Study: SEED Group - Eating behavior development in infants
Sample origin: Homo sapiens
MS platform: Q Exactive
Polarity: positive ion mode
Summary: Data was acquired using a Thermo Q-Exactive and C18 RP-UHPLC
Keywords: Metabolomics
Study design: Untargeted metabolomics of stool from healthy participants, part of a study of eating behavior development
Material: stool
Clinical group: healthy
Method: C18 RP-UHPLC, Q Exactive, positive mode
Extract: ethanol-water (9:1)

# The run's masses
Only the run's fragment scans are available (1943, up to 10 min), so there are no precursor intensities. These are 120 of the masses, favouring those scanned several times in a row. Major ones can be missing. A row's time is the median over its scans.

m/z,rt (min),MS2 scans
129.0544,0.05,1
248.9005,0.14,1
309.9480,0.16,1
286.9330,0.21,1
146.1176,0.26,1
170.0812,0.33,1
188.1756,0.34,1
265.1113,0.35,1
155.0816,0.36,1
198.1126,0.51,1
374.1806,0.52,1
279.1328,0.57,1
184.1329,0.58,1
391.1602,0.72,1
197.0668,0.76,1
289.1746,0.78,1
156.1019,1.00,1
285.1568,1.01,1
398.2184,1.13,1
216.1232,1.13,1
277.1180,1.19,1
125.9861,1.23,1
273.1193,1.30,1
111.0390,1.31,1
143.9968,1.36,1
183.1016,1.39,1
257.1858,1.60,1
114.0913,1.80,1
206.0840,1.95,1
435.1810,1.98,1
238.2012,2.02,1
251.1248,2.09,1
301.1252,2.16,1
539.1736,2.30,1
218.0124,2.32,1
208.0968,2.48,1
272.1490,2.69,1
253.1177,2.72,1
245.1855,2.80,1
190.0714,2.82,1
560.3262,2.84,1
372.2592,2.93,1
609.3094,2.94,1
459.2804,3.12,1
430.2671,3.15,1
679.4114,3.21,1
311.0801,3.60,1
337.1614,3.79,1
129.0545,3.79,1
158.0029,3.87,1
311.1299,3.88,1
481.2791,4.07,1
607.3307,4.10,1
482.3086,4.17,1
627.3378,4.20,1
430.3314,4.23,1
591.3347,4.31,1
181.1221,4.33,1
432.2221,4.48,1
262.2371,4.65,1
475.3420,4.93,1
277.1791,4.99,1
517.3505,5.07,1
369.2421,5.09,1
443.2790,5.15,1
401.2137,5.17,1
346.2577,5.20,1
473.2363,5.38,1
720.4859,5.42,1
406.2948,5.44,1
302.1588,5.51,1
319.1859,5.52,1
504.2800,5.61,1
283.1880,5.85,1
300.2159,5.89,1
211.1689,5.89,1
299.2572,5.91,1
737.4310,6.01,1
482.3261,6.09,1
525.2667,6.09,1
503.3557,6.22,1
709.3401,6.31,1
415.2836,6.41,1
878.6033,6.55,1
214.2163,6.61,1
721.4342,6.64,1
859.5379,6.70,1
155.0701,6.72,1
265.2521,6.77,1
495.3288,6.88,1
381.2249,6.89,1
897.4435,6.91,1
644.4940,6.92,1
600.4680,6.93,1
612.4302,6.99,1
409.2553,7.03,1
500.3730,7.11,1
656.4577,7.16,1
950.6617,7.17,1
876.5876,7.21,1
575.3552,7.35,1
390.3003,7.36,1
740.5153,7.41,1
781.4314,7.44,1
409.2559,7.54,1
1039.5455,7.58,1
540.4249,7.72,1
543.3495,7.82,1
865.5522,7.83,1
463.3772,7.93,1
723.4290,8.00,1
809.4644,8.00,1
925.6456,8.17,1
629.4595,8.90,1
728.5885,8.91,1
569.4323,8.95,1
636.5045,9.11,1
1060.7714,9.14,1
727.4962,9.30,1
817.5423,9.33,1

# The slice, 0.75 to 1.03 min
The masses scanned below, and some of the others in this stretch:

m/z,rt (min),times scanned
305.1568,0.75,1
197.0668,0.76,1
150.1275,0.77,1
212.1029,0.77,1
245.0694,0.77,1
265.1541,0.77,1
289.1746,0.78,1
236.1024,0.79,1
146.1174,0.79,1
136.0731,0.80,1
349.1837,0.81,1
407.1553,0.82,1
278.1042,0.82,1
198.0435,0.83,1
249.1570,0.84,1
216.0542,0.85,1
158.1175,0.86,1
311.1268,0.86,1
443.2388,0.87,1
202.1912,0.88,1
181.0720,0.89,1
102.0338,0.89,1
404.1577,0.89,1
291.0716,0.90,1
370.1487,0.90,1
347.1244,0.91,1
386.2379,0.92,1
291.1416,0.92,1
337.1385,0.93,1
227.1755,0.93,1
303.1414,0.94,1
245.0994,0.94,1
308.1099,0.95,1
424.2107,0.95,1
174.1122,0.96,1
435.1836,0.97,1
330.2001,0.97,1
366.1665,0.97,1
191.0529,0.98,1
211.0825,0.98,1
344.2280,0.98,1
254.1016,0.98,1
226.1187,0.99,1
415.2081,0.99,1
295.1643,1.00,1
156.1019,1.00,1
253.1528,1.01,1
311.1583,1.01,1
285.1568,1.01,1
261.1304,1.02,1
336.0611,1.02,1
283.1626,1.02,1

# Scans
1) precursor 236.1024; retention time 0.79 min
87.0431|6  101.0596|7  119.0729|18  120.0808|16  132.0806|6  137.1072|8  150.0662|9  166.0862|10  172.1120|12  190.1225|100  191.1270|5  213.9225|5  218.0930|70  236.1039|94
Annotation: Best ion formula, uncertain: C11H14N3O3+. This spectrum alone may not be enough to confirm it.

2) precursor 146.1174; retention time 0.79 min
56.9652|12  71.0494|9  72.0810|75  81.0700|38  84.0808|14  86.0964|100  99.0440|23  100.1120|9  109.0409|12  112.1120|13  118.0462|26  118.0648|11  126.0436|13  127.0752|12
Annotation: Ion formula C7H16NO2+; adduct and structure open.
Annotated peaks:
100.1120 C6H14N+ (CH2O2 lost)
86.0964 C5H12N+ (C2H4O2 lost)
84.0808 C5H10N+ (C2H6O2 lost)
81.0700 C6H9+
72.0810 C4H10N+ (C3H6O2 lost)
71.0494 C4H7O+ (C3H9NO lost)

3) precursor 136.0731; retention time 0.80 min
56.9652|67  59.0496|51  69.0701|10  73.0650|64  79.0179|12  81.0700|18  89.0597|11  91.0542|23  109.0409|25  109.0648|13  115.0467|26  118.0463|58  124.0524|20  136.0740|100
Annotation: Ion formula C6H11NNaO+; adduct and structure open. Another ion of the same compound would help confirm this.

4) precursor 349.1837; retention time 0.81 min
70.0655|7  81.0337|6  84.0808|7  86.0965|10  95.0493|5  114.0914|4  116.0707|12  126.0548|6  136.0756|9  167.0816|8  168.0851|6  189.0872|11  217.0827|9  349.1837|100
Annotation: Low-mass fragments fit 116.0707 C5H10NO2+, 114.0914 C6H12NO+, 95.0493 C6H7O+, 86.0965 C5H12N+, 84.0808 C5H10N+, 81.0337 C5H5O+, 70.0655 C4H8N+.

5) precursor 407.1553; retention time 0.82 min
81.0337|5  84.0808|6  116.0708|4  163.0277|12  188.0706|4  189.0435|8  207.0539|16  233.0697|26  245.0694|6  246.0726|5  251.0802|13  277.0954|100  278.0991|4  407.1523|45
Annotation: Low-mass fragments fit 84.0808 C5H10N+, 81.0337 C5H5O+.

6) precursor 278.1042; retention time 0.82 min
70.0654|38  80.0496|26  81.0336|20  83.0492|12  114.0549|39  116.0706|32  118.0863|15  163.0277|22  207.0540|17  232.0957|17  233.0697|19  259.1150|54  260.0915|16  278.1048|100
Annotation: Low-mass fragments fit 118.0863 C5H12NO2+, 116.0706 C5H10NO2+, 114.0549 C5H8NO2+, 81.0336 C5H5O+, 80.0496 C5H6N+, 70.0654 C4H8N+.

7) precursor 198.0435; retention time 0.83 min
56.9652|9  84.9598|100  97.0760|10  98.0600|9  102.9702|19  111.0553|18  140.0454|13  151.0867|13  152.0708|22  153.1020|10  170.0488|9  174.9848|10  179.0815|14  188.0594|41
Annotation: Reads as calcium adduct ion (CaC7H12NO3+).

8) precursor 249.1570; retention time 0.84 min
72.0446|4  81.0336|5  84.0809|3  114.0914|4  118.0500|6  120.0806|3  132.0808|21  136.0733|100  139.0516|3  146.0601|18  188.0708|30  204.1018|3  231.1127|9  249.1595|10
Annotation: Best ion formula, uncertain: C12H22N2NaO2+.
Annotated peaks:
249.1595 C12H22N2NaO2+ precursor
136.0733 C6H11NNaO+
132.0808 C9H10N+
81.0336 C5H5O+

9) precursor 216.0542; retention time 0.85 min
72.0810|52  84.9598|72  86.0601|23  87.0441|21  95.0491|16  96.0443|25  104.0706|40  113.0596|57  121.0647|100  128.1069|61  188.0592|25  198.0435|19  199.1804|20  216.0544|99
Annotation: Reads as calcium adduct ion (CaC7H14NO4+). This scan alone may not settle the call.

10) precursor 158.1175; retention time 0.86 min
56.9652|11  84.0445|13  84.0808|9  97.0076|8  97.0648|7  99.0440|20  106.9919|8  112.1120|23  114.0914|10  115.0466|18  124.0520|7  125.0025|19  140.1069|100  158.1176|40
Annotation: C8H16NO2+; most likely C8H15NO2 as [M+H]+. No structure assigned.
Annotated peaks:
158.1176 C8H16NO2+ precursor
140.1069 C8H14NO+ (H2O lost)
114.0914 C6H12NO+ (C2H4O lost)
112.1120 C7H14N+ (CH2O2 lost)
99.0440 C5H7O2+ (C3H9N lost)
97.0648 C6H9O+ (C2H7NO lost)
84.0808 C5H10N+ (C3H6O2 lost)
84.0445 C4H6NO+ (C4H10O lost)

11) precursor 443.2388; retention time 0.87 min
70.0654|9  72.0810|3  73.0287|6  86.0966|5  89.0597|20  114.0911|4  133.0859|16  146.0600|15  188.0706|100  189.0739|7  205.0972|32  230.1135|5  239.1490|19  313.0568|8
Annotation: Low-mass fragments fit 89.0597 C4H9O2+, 73.0287 C3H5O2+, 70.0654 C4H8N+. Tentative formulas, best first: C21H35N2O8+ 0.31.

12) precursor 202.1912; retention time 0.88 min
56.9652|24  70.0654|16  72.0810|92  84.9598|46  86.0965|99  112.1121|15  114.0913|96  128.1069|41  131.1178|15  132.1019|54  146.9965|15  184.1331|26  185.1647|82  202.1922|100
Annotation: C10H24N3O+; most likely C10H23N3O as [M+H]+. No structure assigned.
Chance of each structure for C10H23N3O [M+H]+:
N-[4-(4-aminobutylamino)butyl]acetamide, CC(=O)NCCCCNCCCCN, p=0.11
N-[3-(4-aminobutylamino)propyl]propanamide, CCC(=O)NCCCNCCCCN (in silico), p=0.03
other, p=0.86
Annotated peaks:
202.1922 C10H24N3O+ precursor
185.1647 C10H21N2O+ (NH3 lost)
131.1178 C6H15N2O+ (C4H9N lost)
128.1069 C7H14NO+ (C3H10N2 lost)
114.0913 C6H12NO+ (C4H12N2 lost)
112.1121 C7H14N+ (C3H10N2O lost)
86.0965 C5H12N+
72.0810 C4H10N+
70.0654 C4H8N+

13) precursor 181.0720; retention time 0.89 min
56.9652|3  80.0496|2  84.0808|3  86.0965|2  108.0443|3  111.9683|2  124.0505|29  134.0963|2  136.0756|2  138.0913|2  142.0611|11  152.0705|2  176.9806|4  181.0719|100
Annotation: [M+H]+ of C7H8N4O2; best candidate, uncertain: Theophylline, Cn1c(=O)c2[nH]cnc2n(C)c1=O.
Chance of each structure for C7H8N4O2 [M+H]+:
Theophylline, Cn1c(=O)c2[nH]cnc2n(C)c1=O, p=0.58
Cn1c2ncnc-2c(O)n(C)c1=O, p=0.15
1,9-dimethyl-7H-purine-6,8-dione, Cn1cnc2c([nH]c(=O)n2C)c1=O, p=0.06
other, p=0.21
Annotated peaks:
181.0719 C7H9N4O2+ precursor
142.0611 C5H8N3O2+ (C2HN lost)
124.0505 C5H6N3O+ (C2H3NO lost)
108.0443 C6H6NO+ (CH3N3O lost)
80.0496 C5H6N+

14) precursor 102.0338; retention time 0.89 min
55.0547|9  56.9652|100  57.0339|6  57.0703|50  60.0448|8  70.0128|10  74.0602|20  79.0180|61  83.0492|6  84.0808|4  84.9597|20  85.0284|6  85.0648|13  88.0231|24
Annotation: No annotation.

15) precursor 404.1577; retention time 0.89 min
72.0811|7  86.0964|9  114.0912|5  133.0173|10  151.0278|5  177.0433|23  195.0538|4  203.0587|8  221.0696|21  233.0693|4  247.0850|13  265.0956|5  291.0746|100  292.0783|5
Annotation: Low-mass fragments fit 86.0964 C5H12N+, 72.0811 C4H10N+.

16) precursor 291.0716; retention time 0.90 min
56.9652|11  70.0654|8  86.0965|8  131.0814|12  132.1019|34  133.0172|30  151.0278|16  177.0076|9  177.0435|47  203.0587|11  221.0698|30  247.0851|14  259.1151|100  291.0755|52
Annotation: Reads as calcium adduct ion (CaC8H20O7Na+).

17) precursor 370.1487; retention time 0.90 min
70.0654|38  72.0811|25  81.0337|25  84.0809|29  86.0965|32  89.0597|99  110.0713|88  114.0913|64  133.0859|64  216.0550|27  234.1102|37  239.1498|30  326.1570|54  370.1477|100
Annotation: Low-mass fragments fit 89.0597 C4H9O2+, 86.0965 C5H12N+, 84.0809 C5H10N+, 81.0337 C5H5O+, 72.0811 C4H10N+, 70.0654 C4H8N+.

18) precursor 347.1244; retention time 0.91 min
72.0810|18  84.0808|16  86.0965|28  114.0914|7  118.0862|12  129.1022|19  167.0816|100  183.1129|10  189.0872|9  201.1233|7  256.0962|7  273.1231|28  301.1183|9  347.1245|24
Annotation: C17H19N2O6+; most likely C17H18N2O6 as [M+H]+. No structure assigned.
Annotated peaks:
347.1245 C17H19N2O6+ precursor
301.1183 C16H17N2O4+ (CH2O2 lost)
273.1231 C15H17N2O3+ (C2H2O3 lost)
256.0962 C15H14NO3+ (C2H5NO3 lost)
189.0872 C7H13N2O4+
183.1129 C9H15N2O2+
167.0816 C8H11N2O2+
129.1022 C6H13N2O+
118.0862 C5H12NO2+
114.0914 C6H12NO+
86.0965 C5H12N+
84.0808 C5H10N+
72.0810 C4H10N+

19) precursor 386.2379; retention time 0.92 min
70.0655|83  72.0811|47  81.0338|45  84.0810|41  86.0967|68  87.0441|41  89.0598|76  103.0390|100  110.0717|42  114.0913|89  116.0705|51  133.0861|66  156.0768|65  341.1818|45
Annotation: Best ion formula, uncertain: C16H36NO9+. This scan alone may not settle the call.
Annotated peaks:
341.1818 C14H29O9+ (C2H7N lost)
133.0861 C6H13O3+
103.0390 C4H7O3+
89.0598 C4H9O2+
87.0441 C4H7O2+
81.0338 C5H5O+

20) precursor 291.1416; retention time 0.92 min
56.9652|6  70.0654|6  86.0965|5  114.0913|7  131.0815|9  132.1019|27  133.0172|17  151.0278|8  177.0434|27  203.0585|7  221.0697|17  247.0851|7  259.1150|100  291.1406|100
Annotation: Precursor loses CH4O to 259.1150. Low-mass fragments fit 131.0815 C5H11N2O2+, 86.0965 C5H12N+, 70.0654 C4H8N+.

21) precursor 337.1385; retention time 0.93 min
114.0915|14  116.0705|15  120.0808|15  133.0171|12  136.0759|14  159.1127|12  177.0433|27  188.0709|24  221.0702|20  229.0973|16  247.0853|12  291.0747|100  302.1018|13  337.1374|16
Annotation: C16H21N2O6+; most likely C16H20N2O6 as [M+H]+. No structure assigned.
Annotated peaks:
337.1374 C16H21N2O6+ precursor
302.1018 C16H16NO5+ (H2O + NH3 lost)
291.0747 C14H13NO6+•
247.0853 C16H11N2O+
229.0973 C13H13N2O2+
221.0702 C14H9N2O+
188.0709 C11H10NO2+
159.1127 C7H15N2O2+
136.0759 C8H10NO+
120.0808 C8H10N+
116.0705 C5H10NO2+
114.0915 C6H12NO+

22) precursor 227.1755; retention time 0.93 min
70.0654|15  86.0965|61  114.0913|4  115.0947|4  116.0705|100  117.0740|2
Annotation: Ion formula C12H23N2O2+; adduct and structure open.
Annotated peaks:
116.0705 C5H10NO2+
114.0913 C6H12NO+
86.0965 C5H12N+
70.0654 C4H8N+

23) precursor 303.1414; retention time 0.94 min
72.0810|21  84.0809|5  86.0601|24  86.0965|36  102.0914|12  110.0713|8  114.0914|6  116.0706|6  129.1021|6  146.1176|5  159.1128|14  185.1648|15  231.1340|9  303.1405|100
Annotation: Low-mass fragments fit 146.1176 C7H16NO2+, 116.0706 C5H10NO2+, 114.0914 C6H12NO+, 86.0965 C5H12N+, 86.0601 C4H8NO+, 84.0809 C5H10N+, 72.0810 C4H10N+.

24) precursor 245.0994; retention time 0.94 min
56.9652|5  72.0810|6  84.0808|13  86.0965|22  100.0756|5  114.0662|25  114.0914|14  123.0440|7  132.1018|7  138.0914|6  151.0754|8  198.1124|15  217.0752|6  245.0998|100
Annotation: Low-mass fragments fit 138.0914 C8H12NO+, 86.0965 C5H12N+, 84.0808 C5H10N+, 72.0810 C4H10N+.

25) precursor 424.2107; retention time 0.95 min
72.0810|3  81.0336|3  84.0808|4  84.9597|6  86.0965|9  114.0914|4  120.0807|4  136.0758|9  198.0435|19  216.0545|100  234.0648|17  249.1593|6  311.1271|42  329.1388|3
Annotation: Low-mass fragments fit 136.0758 C8H10NO+, 86.0965 C5H12N+.

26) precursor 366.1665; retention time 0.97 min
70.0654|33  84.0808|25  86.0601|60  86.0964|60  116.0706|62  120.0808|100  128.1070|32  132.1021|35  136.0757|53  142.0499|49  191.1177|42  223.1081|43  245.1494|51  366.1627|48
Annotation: Tentatively Ala-Phe-Glu, CC(N)C(=O)NC(Cc1ccccc1)C(=O)NC(CCC(=O)O)C(=O)O or a related isomer (C17H23N3O6, [M+H]+).
Annotated peaks:
366.1627 C17H24N3O6+ precursor
245.1494 C11H21N2O4+
223.1081 C11H15N2O3+
191.1177 C11H15N2O+
142.0499 C6H8NO3+
136.0757 C8H10NO+
132.1021 C6H14NO2+
128.1070 C7H14NO+
120.0808 C8H10N+
116.0706 C5H10NO2+
86.0964 C5H12N+
86.0601 C4H8NO+
84.0808 C5H10N+
70.0654 C4H8N+

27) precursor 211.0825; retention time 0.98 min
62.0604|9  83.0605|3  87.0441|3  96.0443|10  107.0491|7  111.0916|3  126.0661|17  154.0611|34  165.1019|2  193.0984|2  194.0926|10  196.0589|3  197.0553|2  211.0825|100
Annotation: [M+H]+ of C8H10N4O3; best candidate, uncertain: 1,3,7-trimethyluric acid, Cn1c(=O)c2c(nc(O)n2C)n(C)c1=O.
Chance of each structure for C8H10N4O3 [M+H]+:
1,3,7-trimethyluric acid, Cn1c(=O)c2c(nc(O)n2C)n(C)c1=O, p=0.58
1,7,9-trimethyl-3H-purine-2,6,8-trione, Cn1c(=O)[nH]c2c(c1=O)n(C)c(=O)n2C, p=0.19
1,3,9-trimethyluric acid, Cn1c(=O)c2[nH]c(=O)n(C)c2n(C)c1=O, p=0.13
other, p=0.10
Annotated peaks:
211.0825 C8H11N4O3+ precursor
196.0589 C7H8N4O3+•
154.0611 C6H8N3O2+ (C2H3NO lost)
126.0661 C5H8N3O+ (C3H3NO2 lost)
111.0916 C6H11N2+ (C2N2O3 lost)
96.0443 C5H6NO+
87.0441 C4H7O2+
83.0605 C4H7N2+
62.0604 C2H8NO+

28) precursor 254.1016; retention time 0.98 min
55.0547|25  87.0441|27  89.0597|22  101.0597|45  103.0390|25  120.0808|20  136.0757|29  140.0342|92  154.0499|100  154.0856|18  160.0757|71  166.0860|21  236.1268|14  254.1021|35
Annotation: C12H16NO5+; most likely C12H15NO5 as [M+H]+. No structure assigned.
Annotated peaks:
254.1021 C12H16NO5+ precursor
166.0860 C9H12NO2+ (C3H4O3 lost)
160.0757 C10H10NO+ (C2H6O4 lost)
154.0856 C8H12NO2+
154.0499 C7H8NO3+
140.0342 C6H6NO3+
136.0757 C8H10NO+
120.0808 C8H10N+
103.0390 C4H7O3+
101.0597 C5H9O2+
89.0597 C4H9O2+
87.0441 C4H7O2+
55.0547 C4H7+

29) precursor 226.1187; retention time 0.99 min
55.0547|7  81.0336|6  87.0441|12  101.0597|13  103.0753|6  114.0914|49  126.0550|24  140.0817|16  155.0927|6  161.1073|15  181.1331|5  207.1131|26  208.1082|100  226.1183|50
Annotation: C10H16N3O3+; most likely C10H15N3O3 as [M+H]+. No structure assigned.
Annotated peaks:
226.1183 C10H16N3O3+ precursor
208.1082 C10H14N3O2+ (H2O lost)
140.0817 C6H10N3O+ (C4H6O2 lost)
126.0550 C6H8NO2+
114.0914 C6H12NO+
103.0753 C5H11O2+
101.0597 C5H9O2+
87.0441 C4H7O2+
81.0336 C5H5O+
55.0547 C4H7+

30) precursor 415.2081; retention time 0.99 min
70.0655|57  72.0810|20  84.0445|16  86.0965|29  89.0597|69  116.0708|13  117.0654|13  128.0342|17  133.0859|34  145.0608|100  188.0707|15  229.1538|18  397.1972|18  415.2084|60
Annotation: Best ion formula, uncertain: C19H31N2O8+. This spectrum alone may not be enough to confirm it.
Annotated peaks:
415.2084 C19H31N2O8+ precursor
397.1972 C19H29N2O7+ (H2O lost)
229.1538 C11H21N2O3+
188.0707 C11H10NO2+
145.0608 C5H9N2O3+
133.0859 C6H13O3+
128.0342 C5H6NO3+
117.0654 C4H9N2O2+
116.0708 C5H10NO2+
89.0597 C4H9O2+
86.0965 C5H12N+
84.0445 C4H6NO+
72.0810 C4H10N+
70.0655 C4H8N+

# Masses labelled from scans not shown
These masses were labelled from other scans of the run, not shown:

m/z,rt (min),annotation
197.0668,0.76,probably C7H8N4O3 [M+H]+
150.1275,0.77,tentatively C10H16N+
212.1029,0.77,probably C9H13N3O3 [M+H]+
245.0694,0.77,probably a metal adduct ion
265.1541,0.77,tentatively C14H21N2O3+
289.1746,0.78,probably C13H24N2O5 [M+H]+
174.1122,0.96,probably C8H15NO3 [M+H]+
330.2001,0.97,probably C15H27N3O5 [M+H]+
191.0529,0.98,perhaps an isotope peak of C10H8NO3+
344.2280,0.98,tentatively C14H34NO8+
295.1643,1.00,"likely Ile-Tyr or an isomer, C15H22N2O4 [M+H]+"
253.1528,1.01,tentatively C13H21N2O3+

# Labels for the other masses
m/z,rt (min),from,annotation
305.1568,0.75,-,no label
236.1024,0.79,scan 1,tentatively C11H14N3O3+
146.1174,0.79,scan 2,C7H16NO2+
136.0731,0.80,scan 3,probably C6H11NNaO+
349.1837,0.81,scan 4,no label
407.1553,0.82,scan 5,no label
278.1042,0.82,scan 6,no label
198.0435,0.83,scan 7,probably a calcium adduct ion
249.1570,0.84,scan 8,tentatively C12H22N2NaO2+
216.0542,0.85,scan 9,probably a calcium adduct ion
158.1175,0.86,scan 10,probably C8H15NO2 [M+H]+
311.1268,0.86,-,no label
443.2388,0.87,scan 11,no label
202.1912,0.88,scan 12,probably C10H23N3O [M+H]+
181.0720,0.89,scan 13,"tentatively Theophylline, C7H8N4O2 [M+H]+"
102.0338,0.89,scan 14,no label
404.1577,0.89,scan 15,no label
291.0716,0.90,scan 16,probably a calcium adduct ion
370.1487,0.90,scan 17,no label
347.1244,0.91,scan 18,probably C17H18N2O6 [M+H]+
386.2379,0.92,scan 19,tentatively C16H36NO9+
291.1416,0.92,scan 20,no label
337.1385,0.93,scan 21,probably C16H20N2O6 [M+H]+
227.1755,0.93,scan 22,C12H23N2O2+
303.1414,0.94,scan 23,no label
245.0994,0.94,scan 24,no label
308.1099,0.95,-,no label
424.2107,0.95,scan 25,no label
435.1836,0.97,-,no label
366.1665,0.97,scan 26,"tentatively Ala-Phe-Glu or an isomer, C17H23N3O6 [M+H]+"
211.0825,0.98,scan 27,"tentatively 1,3,7-trimethyluric acid, C8H10N4O3 [M+H]+"
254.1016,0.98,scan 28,probably C12H15NO5 [M+H]+
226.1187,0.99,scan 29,probably C10H15N3O3 [M+H]+
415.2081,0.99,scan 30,tentatively C19H31N2O8+
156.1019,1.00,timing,probably [M+H-H2O]+ of the molecule that gives 174.1122 (C8H15NO3)
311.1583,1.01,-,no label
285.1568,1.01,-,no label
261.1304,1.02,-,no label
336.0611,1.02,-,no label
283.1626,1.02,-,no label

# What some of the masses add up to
- At 0.96 min, 2 masses probably come from one molecule, C8H15NO3: 174.1122 [M+H]+ and 156.1019 [M+H-H2O]+.